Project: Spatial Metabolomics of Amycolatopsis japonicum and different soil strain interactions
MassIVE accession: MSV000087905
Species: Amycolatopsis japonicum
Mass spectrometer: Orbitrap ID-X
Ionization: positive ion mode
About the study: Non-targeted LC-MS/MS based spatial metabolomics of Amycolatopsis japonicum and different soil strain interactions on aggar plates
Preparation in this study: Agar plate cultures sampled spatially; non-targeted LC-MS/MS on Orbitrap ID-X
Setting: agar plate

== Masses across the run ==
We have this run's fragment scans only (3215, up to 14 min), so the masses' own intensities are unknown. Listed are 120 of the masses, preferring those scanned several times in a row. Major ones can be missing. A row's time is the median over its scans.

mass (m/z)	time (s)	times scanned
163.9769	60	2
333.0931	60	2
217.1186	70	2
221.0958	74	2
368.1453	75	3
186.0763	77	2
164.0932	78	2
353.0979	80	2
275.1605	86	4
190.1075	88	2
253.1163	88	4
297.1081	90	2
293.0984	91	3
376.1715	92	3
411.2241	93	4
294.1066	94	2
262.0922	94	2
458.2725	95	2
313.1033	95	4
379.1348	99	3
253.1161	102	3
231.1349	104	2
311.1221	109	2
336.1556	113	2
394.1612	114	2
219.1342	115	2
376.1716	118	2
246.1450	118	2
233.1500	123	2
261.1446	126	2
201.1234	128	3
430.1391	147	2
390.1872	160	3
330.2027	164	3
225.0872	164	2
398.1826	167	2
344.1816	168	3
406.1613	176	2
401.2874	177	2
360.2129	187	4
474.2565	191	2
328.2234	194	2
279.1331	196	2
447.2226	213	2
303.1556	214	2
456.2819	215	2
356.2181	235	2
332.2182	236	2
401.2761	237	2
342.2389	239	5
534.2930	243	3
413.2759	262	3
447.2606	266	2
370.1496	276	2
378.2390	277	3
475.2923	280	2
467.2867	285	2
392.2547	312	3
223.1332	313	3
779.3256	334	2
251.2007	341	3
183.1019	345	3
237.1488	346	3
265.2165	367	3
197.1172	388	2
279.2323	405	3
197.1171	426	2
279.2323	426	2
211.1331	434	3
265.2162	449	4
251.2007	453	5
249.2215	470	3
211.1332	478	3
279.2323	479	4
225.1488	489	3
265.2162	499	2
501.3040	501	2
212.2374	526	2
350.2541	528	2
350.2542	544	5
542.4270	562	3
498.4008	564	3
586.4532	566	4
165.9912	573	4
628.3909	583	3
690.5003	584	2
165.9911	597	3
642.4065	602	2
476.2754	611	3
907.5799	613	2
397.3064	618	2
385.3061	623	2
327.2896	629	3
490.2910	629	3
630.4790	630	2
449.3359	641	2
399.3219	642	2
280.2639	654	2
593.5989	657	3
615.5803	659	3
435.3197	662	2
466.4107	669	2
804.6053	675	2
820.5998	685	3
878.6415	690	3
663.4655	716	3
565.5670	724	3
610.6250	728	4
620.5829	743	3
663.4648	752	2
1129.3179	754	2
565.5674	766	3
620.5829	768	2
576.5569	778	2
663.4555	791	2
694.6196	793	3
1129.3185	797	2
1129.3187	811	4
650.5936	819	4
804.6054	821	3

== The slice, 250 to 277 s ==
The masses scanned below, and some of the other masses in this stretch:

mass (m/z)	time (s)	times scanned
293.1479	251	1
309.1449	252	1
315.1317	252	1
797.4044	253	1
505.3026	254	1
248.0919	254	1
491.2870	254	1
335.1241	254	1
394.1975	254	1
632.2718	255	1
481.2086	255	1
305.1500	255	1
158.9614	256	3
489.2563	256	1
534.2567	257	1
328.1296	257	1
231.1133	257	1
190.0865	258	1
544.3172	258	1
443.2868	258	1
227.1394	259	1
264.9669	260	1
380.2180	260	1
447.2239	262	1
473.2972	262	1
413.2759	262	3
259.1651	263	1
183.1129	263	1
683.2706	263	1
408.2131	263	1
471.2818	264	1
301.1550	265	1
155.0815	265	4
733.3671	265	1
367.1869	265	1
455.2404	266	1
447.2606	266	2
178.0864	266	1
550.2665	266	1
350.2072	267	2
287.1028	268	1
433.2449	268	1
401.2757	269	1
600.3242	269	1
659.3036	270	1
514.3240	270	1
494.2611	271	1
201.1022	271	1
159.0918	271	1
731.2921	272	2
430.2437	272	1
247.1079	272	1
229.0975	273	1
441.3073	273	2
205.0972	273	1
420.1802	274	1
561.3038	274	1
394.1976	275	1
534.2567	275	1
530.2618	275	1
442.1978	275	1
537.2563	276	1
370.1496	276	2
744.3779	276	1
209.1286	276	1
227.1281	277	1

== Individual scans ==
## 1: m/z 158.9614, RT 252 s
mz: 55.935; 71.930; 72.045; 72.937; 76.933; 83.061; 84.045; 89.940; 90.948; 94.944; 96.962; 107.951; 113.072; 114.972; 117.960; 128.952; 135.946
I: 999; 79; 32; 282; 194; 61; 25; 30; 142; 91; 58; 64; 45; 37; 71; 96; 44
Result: Likely salt cluster ion.

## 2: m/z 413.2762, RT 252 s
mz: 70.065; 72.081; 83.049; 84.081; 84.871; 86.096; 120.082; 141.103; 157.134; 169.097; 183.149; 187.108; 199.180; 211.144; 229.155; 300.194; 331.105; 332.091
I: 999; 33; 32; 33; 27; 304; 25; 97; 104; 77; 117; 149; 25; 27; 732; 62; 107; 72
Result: Likely formula C20H36N4O5 ([M+H]+, ion C20H37N4O5+). Class: Polypeptides.
Peaks:
229.155: C11H21N2O3+
187.108: C8H15N2O3+
183.149: C10H19N2O+
169.097: C8H13N2O2+
157.134: C8H17N2O+
141.103: C7H13N2O+
86.096: C5H12N+
70.065: C4H8N+

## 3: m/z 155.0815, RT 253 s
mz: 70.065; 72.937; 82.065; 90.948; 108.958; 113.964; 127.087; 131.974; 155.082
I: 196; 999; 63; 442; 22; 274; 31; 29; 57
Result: Tentative composition C7H11N2O2+. Some main peaks are unassigned, so the spectrum may be mixed.

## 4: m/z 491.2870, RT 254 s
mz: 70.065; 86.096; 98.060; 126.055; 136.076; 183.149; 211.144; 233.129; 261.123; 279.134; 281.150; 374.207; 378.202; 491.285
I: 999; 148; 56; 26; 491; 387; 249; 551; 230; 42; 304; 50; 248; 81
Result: Likely formula C25H38N4O6 ([M+H]+, ion C25H39N4O6+). Class: Polypeptides.
Possible structures for C25H38N4O6 [M+H]+ (probability):
CCC(C)C(N)C(=O)N1CCCC1C(=O)NC(Cc1ccc(O)cc1)C(=O)NC(C(=O)O)C(C)C (in silico): 0.22
other: 0.78
Peaks:
491.285: C25H39N4O6+ precursor
378.202: C19H28N3O5+
374.207: C20H28N3O4+
281.150: C14H21N2O4+
279.134: C14H19N2O4+
261.123: C14H17N2O3+
233.129: C13H17N2O2+
211.144: C11H19N2O2+
183.149: C10H19N2O+
136.076: C8H10NO+
98.060: C5H8NO+
86.096: C5H12N+
70.065: C4H8N+

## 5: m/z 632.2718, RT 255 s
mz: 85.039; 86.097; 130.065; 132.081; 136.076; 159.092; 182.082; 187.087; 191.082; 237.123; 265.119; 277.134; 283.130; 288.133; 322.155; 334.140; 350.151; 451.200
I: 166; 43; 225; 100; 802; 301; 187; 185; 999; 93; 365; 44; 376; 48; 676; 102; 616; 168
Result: Likely formula C33H37N5O8 ([M+H]+, ion C33H38N5O8+). Class: Polypeptides.
Possible structures for C33H37N5O8 [M+H]+ (probability):
CC(O)C(NC(=O)C(Cc1c[nH]c2ccccc12)NC(=O)C(N)Cc1ccc(O)cc1)C(=O)NC(Cc1ccc(O)cc1)C(=O)O (in silico): 0.11
other: 0.89
Peaks:
334.140: C16H20N3O5+
322.155: C19H20N3O2+
288.133: C15H18N3O3+
277.134: C18H17N2O+
265.119: C13H17N2O4+
237.123: C12H17N2O3+
191.082: C10H11N2O2+
187.087: C11H11N2O+
182.082: C9H12NO3+
159.092: C10H11N2+
136.076: C8H10NO+
132.081: C9H10N+
130.065: C9H8N+
86.097: C5H12N+
85.039: C3H5N2O+

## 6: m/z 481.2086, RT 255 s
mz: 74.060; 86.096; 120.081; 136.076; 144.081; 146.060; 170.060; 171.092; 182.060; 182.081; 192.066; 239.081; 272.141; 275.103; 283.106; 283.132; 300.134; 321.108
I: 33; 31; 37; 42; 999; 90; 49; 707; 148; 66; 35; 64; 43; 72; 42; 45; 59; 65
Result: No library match. Ranked ion formulas (unconfirmed): C25H29N4O6+, score 0.18. Low-mass fragments fit 171.092 C11H11N2+, 144.081 C10H10N+.

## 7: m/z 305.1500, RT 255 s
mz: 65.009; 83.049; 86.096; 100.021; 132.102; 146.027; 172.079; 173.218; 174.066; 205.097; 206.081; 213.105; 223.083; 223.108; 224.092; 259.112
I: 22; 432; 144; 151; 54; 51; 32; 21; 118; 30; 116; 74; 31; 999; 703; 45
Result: Tentative composition C16H21N2O4+.
Peaks:
224.092: C11H14NO4+
223.108: C11H15N2O3+
206.081: C11H12NO3+
132.102: C6H14NO2+
86.096: C5H12N+
83.049: C5H7O+

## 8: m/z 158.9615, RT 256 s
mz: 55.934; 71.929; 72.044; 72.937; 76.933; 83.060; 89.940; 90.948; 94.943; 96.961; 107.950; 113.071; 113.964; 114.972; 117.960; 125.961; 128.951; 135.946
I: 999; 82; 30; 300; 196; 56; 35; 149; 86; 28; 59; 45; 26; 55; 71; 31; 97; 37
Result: Likely salt cluster ion.

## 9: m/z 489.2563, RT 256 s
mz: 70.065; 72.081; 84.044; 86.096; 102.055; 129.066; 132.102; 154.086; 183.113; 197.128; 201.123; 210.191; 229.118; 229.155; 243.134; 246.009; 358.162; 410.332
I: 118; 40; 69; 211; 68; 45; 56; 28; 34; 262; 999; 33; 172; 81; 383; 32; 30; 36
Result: Likely formula C21H36N4O9 ([M+H]+, ion C21H37N4O9+). Class: Polypeptides.
Peaks:
243.134: C11H19N2O4+
229.155: C11H21N2O3+
229.118: C10H17N2O4+
201.123: C9H17N2O3+
197.128: C10H17N2O2+
132.102: C6H14NO2+
129.066: C5H9N2O2+
102.055: C4H8NO2+
86.096: C5H12N+
84.044: C4H6NO+
72.081: C4H10N+
70.065: C4H8N+

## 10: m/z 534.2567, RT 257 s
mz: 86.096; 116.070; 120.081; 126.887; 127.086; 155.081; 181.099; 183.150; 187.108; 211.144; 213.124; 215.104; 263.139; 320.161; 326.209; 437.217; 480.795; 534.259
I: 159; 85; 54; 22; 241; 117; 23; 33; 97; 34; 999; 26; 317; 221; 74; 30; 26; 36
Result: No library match. Ranked ion formulas (unconfirmed): C25H36N5O8+, score 0.11. Low-mass fragments fit 155.081 C7H11N2O2+, 127.086 C6H11N2O+, 120.081 C8H10N+, 116.070 C5H10NO2+, 86.096 C5H12N+. Often a marker: 86.096 (leucine or isoleucine immonium); isomers are possible.

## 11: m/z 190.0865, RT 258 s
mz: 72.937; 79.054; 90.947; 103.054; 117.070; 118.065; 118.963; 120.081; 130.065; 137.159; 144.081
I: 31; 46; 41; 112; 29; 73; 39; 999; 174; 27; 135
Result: Ion formula C11H12NO2+; adduct and structure open.
Peaks:
144.081: C10H10N+
130.065: C9H8N+
120.081: C8H10N+
118.065: C8H8N+
103.054: C8H7+
79.054: C6H7+

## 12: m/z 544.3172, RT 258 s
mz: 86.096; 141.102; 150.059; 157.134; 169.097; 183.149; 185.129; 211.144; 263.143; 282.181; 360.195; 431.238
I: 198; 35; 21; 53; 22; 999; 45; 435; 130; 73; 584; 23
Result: Likely formula C25H45N5O6S ([M+H]+, ion C25H46N5O6S+). Class: Polypeptides.
Possible structures for C25H45N5O6S [M+H]+ (probability):
CCC(C)C(N)C(=O)NC(C)C(=O)N1CCCC1C(=O)NC(C(=O)NC(CCSC)C(=O)O)C(C)CC (in silico): 0.05
CCC(C)C(N)C(=O)NC(C)C(=O)N1CCCC1C(=O)NC(CC(C)C)C(=O)NC(CCSC)C(=O)O (in silico): 0.04
CSCCC(NC(=O)C(CC(C)C)NC(=O)C1CCCN1C(=O)C(C)NC(=O)C(N)CC(C)C)C(=O)O (in silico): 0.03
other: 0.88
Peaks:
360.195: C16H30N3O4S+
282.181: C14H24N3O3+
211.144: C11H19N2O2+
185.129: C9H17N2O2+
183.149: C10H19N2O+
157.134: C8H17N2O+
86.096: C5H12N+

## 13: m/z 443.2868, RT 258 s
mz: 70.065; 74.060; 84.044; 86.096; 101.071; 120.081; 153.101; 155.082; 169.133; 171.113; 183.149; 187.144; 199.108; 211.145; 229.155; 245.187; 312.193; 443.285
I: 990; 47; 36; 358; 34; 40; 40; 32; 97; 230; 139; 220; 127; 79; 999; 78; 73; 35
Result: Likely formula C21H38N4O6 ([M+H]+, ion C21H39N4O6+).
Peaks:
443.285: C21H39N4O6+ precursor
245.187: C12H25N2O3+
229.155: C11H21N2O3+
211.145: C11H19N2O2+
199.108: C9H15N2O3+
187.144: C9H19N2O2+
183.149: C10H19N2O+
171.113: C8H15N2O2+
169.133: C9H17N2O+
120.081: C8H10N+
86.096: C5H12N+
74.060: C3H8NO+
70.065: C4H8N+

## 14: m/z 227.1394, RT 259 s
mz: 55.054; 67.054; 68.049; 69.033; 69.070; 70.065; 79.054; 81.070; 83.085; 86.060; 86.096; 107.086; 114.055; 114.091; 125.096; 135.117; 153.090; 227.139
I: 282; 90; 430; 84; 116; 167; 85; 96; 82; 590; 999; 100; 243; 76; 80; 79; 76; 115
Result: Likely formula C11H18N2O3 ([M+H]+, ion C11H19N2O3+). Class: Carboxylic acids and derivatives.
Possible structures for C11H18N2O3 [M+H]+ (probability):
cyclo(L-Leu-L-4-Hyp), CC(C)CC1NC(=O)C2CC(O)CN2C1=O: 0.06
CC(C)CC1NC(=O)C2C(O)CCN2C1=O: 0.06
CCC(C)C1NC(=O)C2CC(O)CN2C1=O: 0.05
CCC(C)C1NC(=O)C2C(O)CCN2C1=O: 0.05
other: 0.78
Peaks:
227.139: C11H19N2O3+ precursor
153.090: C9H13O2+
135.117: C10H15+
125.096: C8H13O+
114.091: C6H12NO+
114.055: C5H8NO2+
107.086: C8H11+
86.096: C5H12N+
86.060: C4H8NO+
83.085: C6H11+
81.070: C6H9+
79.054: C6H7+
70.065: C4H8N+
69.070: C5H9+
69.033: C4H5O+
68.049: C4H6N+
67.054: C5H7+
55.054: C4H7+

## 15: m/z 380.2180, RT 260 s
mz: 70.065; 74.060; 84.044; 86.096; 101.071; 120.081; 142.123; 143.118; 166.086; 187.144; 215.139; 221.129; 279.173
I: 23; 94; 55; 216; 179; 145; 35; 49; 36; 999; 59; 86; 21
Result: Likely formula C19H29N3O5 ([M+H]+, ion C19H30N3O5+). Class: Polypeptides.
Possible structures for C19H29N3O5 [M+H]+ (probability):
Thr-Ile-Phe, CCC(C)C(NC(=O)C(N)C(C)O)C(=O)NC(Cc1ccccc1)C(=O)O: 0.44
Thr-Leu-Phe, CC(C)CC(NC(=O)C(N)C(C)O)C(=O)NC(Cc1ccccc1)C(=O)O: 0.07
other: 0.49
Peaks:
221.129: C12H17N2O2+
215.139: C10H19N2O3+
187.144: C9H19N2O2+
143.118: C7H15N2O+
120.081: C8H10N+
101.071: C4H9N2O+
86.096: C5H12N+
84.044: C4H6NO+
74.060: C3H8NO+

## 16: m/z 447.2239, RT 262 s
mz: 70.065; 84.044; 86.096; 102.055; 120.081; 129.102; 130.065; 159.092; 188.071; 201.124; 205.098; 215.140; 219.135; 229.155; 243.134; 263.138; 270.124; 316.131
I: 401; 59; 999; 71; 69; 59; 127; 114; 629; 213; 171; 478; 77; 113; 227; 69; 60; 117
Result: Tentative: Neogen (C22H30N4O6, [M+H]+), C(=O)(NC(CCC(=O)O)C(=O)NC(Cc1c[nH]c2ccccc12)C(=O)O)C(N)C(C)CC, or a close isomer.
Peaks:
270.124: C15H16N3O2+
243.134: C11H19N2O4+
215.140: C10H19N2O3+
205.098: C11H13N2O2+
188.071: C11H10NO2+
159.092: C10H11N2+
130.065: C9H8N+
102.055: C4H8NO2+
86.096: C5H12N+
84.044: C4H6NO+

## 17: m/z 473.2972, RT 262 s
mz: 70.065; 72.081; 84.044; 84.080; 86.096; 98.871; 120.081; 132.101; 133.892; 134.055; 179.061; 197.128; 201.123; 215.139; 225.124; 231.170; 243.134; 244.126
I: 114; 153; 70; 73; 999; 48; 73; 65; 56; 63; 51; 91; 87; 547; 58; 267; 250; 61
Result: Ion formula C22H41N4O7+; adduct and structure open.
Peaks:
243.134: C11H19N2O4+
231.170: C11H23N2O3+
225.124: C11H17N2O3+
215.139: C10H19N2O3+
201.123: C9H17N2O3+
197.128: C10H17N2O2+
179.061: C12H7N2+
132.101: C6H14NO2+
120.081: C8H10N+
86.096: C5H12N+
84.080: C5H10N+
84.044: C4H6NO+
72.081: C4H10N+
70.065: C4H8N+

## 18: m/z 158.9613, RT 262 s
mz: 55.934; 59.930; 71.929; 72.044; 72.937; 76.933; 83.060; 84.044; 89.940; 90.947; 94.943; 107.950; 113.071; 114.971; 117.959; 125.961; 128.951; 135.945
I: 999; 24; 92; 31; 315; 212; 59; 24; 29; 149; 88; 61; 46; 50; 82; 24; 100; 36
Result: Likely salt cluster ion.

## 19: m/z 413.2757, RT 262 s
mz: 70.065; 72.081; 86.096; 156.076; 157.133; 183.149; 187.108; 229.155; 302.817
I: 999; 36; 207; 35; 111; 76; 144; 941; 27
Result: [M+H]+ of C20H36N4O5; a weak lead is CCC(C)C(NC(=O)C(N)CC(C)C)C(=O)N1CCCC1C(=O)NC(C)C(=O)O or something close to it. Class: Polypeptides.
Peaks:
229.155: C11H21N2O3+
187.108: C8H15N2O3+
183.149: C10H19N2O+
157.133: C8H17N2O+
86.096: C5H12N+
70.065: C4H8N+

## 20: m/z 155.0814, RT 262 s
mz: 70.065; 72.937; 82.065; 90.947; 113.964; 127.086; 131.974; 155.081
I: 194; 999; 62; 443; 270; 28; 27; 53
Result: Tentative composition C7H11N2O2+. May be an in-source fragment. Some main peaks are unassigned, so the spectrum may be mixed.

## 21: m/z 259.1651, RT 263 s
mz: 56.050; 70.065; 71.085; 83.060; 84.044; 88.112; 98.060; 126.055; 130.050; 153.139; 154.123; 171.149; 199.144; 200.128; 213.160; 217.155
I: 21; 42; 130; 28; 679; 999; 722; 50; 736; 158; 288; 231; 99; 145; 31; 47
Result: Likely formula C12H22N2O4 ([M+H]+, ion C12H23N2O4+). Class: Carboxylic acids and derivatives.
Possible structures for C12H22N2O4 [M+H]+ (probability):
CCCCCNC(=O)CCC(NC(C)=O)C(=O)O (in silico): 0.09
CC(=O)NC(CCC(=O)NCCC(C)C)C(=O)O (in silico): 0.04
other: 0.87
Peaks:
217.155: C10H21N2O3+
200.128: C10H18NO3+
199.144: C10H19N2O2+
171.149: C9H19N2O+
154.123: C9H16NO+
153.139: C9H17N2+
130.050: C5H8NO3+
126.055: C6H8NO2+
98.060: C5H8NO+
88.112: C5H14N+
84.044: C4H6NO+
71.085: C5H11+
70.065: C4H8N+

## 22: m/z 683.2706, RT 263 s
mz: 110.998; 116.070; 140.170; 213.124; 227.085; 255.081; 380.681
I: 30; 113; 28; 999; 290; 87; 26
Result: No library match. Ranked ion formulas (unconfirmed): C24H47N2O20+, score 0.32. Low-mass fragments fit 116.070 C5H10NO2+.

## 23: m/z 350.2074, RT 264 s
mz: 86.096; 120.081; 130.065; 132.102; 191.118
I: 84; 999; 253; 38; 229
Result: [M+H]+ of C18H27N3O4; a weak lead is Ala-Phe-Ile, CCC(C)C(NC(=O)C(Cc1ccccc1)NC(=O)C(C)N)C(=O)O or something close to it.
Peaks:
191.118: C11H15N2O+
130.065: C9H8N+
120.081: C8H10N+
86.096: C5H12N+

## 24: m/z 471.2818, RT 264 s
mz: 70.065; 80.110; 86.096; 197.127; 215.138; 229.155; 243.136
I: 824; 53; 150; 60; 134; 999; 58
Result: Ion formula C22H39N4O7+; adduct and structure open.
Peaks:
229.155: C11H21N2O3+
215.138: C10H19N2O3+
86.096: C5H12N+
70.065: C4H8N+

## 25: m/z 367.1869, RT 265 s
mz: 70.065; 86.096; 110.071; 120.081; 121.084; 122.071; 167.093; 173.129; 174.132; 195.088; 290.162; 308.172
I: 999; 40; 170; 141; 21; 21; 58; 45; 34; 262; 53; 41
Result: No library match. No confident formula. Low-mass fragments fit 167.093 C7H11N4O+, 120.081 C8H10N+, 110.071 C5H8N3+, 70.065 C4H8N+. Often a marker: 110.071 (histidine immonium), 70.065 (proline immonium); isomers are possible.

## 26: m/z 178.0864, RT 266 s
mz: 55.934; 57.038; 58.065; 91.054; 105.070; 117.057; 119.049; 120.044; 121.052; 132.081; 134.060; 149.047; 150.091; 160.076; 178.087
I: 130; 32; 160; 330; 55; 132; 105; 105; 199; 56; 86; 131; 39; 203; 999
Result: Ion formula C10H12NO2+; adduct and structure open.
Peaks:
178.087: C10H12NO2+ precursor
160.076: C10H10NO+
150.091: C9H12NO+
149.047: C8H7NO2+•
134.060: C8H8NO+
132.081: C9H10N+
121.052: C7H7NO+•
120.044: C7H6NO+
119.049: C8H7O+
117.057: C8H7N+•
105.070: C8H9+
91.054: C7H7+
58.065: C3H8N+

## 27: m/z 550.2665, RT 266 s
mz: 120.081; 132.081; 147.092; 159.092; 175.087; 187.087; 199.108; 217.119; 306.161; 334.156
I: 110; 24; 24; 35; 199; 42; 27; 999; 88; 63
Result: Likely formula C29H35N5O6 ([M+H]+, ion C29H36N5O6+). Class: Polypeptides.
Possible structures for C29H35N5O6 [M+H]+ (probability):
CC(O)C(NC(=O)C1CCCN1C(=O)C(Cc1c[nH]c2ccccc12)NC(=O)C(N)Cc1ccccc1)C(=O)O (in silico): 0.21
other: 0.79
Peaks:
217.119: C9H17N2O4+
187.087: C11H11N2O+
175.087: C10H11N2O+
120.081: C8H10N+

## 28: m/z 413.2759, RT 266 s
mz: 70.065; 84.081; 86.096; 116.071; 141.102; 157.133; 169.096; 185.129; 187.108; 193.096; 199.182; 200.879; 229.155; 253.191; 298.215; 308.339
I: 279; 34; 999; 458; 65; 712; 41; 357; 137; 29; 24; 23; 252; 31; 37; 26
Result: [M+H]+ of C20H36N4O5; a weak lead is CCC(C)C(N)C(=O)NC(CC(C)C)C(=O)NC(C)C(=O)N1CCCC1C(=O)O or something close to it. Class: Polypeptides.
Peaks:
229.155: C11H21N2O3+
187.108: C8H15N2O3+
185.129: C9H17N2O2+
169.096: C8H13N2O2+
157.133: C8H17N2O+
141.102: C7H13N2O+
116.071: C5H10NO2+
86.096: C5H12N+
70.065: C4H8N+

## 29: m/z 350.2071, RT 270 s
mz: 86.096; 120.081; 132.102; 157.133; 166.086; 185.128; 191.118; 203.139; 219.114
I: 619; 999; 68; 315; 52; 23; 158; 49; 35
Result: Likely formula C18H27N3O4 ([M+H]+, ion C18H28N3O4+).
Possible structures for C18H27N3O4 [M+H]+ (probability):
Ala-Phe-Leu, CC(C)CC(NC(=O)C(Cc1ccccc1)NC(=O)C(C)N)C(=O)O: 0.16
Ala-Phe-Ile, CCC(C)C(NC(=O)C(Cc1ccccc1)NC(=O)C(C)N)C(=O)O: 0.12
other: 0.72
Peaks:
203.139: C9H19N2O3+
191.118: C11H15N2O+
166.086: C9H12NO2+
157.133: C8H17N2O+
132.102: C6H14NO2+
120.081: C8H10N+
86.096: C5H12N+

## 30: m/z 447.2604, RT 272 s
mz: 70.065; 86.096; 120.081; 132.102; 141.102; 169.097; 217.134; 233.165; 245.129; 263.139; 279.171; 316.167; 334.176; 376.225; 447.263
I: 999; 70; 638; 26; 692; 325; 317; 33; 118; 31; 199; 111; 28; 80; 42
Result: Likely formula C23H34N4O5 ([M+H]+, ion C23H35N4O5+). Class: Polypeptides.
Peaks:
447.263: C23H35N4O5+ precursor
279.171: C15H23N2O3+
245.129: C14H17N2O2+
217.134: C13H17N2O+
169.097: C8H13N2O2+
141.102: C7H13N2O+
120.081: C8H10N+
86.096: C5H12N+
70.065: C4H8N+

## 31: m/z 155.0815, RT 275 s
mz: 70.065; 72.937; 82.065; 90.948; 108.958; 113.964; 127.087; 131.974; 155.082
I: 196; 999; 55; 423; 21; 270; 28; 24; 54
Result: Tentative composition C7H11N2O2+. Some main peaks are unassigned, so the spectrum may be mixed.

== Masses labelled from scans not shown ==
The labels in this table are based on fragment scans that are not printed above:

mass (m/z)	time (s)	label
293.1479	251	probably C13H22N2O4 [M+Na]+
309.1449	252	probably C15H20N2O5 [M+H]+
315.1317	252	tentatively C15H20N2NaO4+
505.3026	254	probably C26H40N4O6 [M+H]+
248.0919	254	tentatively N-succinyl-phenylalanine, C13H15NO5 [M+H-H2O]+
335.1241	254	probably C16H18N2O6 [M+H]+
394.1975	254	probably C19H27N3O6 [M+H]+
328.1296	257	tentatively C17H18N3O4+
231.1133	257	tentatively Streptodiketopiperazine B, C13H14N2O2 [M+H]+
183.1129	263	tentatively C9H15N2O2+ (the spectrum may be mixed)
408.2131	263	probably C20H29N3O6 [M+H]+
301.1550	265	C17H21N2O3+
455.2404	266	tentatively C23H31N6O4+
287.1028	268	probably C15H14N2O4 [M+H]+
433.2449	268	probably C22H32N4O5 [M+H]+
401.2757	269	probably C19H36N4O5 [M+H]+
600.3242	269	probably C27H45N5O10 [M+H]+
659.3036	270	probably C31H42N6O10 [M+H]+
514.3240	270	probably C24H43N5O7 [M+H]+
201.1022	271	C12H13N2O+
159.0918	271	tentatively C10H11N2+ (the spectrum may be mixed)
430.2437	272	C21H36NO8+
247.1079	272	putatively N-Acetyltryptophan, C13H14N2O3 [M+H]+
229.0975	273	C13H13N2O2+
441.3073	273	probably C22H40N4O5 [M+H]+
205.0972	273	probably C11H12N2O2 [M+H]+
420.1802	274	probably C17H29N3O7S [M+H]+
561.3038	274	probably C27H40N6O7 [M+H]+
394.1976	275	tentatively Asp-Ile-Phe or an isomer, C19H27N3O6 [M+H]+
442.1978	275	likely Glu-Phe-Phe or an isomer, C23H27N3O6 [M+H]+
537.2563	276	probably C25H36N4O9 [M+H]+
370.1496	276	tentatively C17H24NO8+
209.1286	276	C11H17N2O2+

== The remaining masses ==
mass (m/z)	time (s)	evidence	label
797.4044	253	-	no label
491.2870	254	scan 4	probably C25H38N4O6 [M+H]+
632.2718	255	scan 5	probably C33H37N5O8 [M+H]+
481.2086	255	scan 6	no label
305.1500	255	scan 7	tentatively C16H21N2O4+
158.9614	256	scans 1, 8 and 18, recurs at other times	probably a salt cluster ion (perhaps background, or a peak's tail)
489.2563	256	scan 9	probably C21H36N4O9 [M+H]+
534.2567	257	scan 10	no label
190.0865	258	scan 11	C11H12NO2+
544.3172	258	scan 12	probably C25H45N5O6S [M+H]+
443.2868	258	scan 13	probably C21H38N4O6 [M+H]+
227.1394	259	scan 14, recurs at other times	probably C11H18N2O3 [M+H]+ (perhaps background, or a peak's tail)
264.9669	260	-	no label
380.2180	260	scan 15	probably C19H29N3O5 [M+H]+
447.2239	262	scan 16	tentatively Neogen or an isomer, C22H30N4O6 [M+H]+
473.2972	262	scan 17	C22H41N4O7+
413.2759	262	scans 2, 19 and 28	tentatively CCC(C)C(NC(=O)C(N)CC(C)C)C(=O)N1CCCC1C(=O)NC(C)C(=O)O or an isomer, C20H36N4O5 [M+H]+
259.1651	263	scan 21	probably C12H22N2O4 [M+H]+
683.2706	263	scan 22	no label
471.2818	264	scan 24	C22H39N4O7+
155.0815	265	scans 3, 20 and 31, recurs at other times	tentatively C7H11N2O2+ (the spectrum may be mixed) (perhaps background, or a peak's tail)
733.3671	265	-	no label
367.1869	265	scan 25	no label
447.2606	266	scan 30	probably C23H34N4O5 [M+H]+
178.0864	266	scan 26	C10H12NO2+
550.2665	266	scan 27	probably C29H35N5O6 [M+H]+
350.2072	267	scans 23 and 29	tentatively Ala-Phe-Ile or an isomer, C18H27N3O4 [M+H]+
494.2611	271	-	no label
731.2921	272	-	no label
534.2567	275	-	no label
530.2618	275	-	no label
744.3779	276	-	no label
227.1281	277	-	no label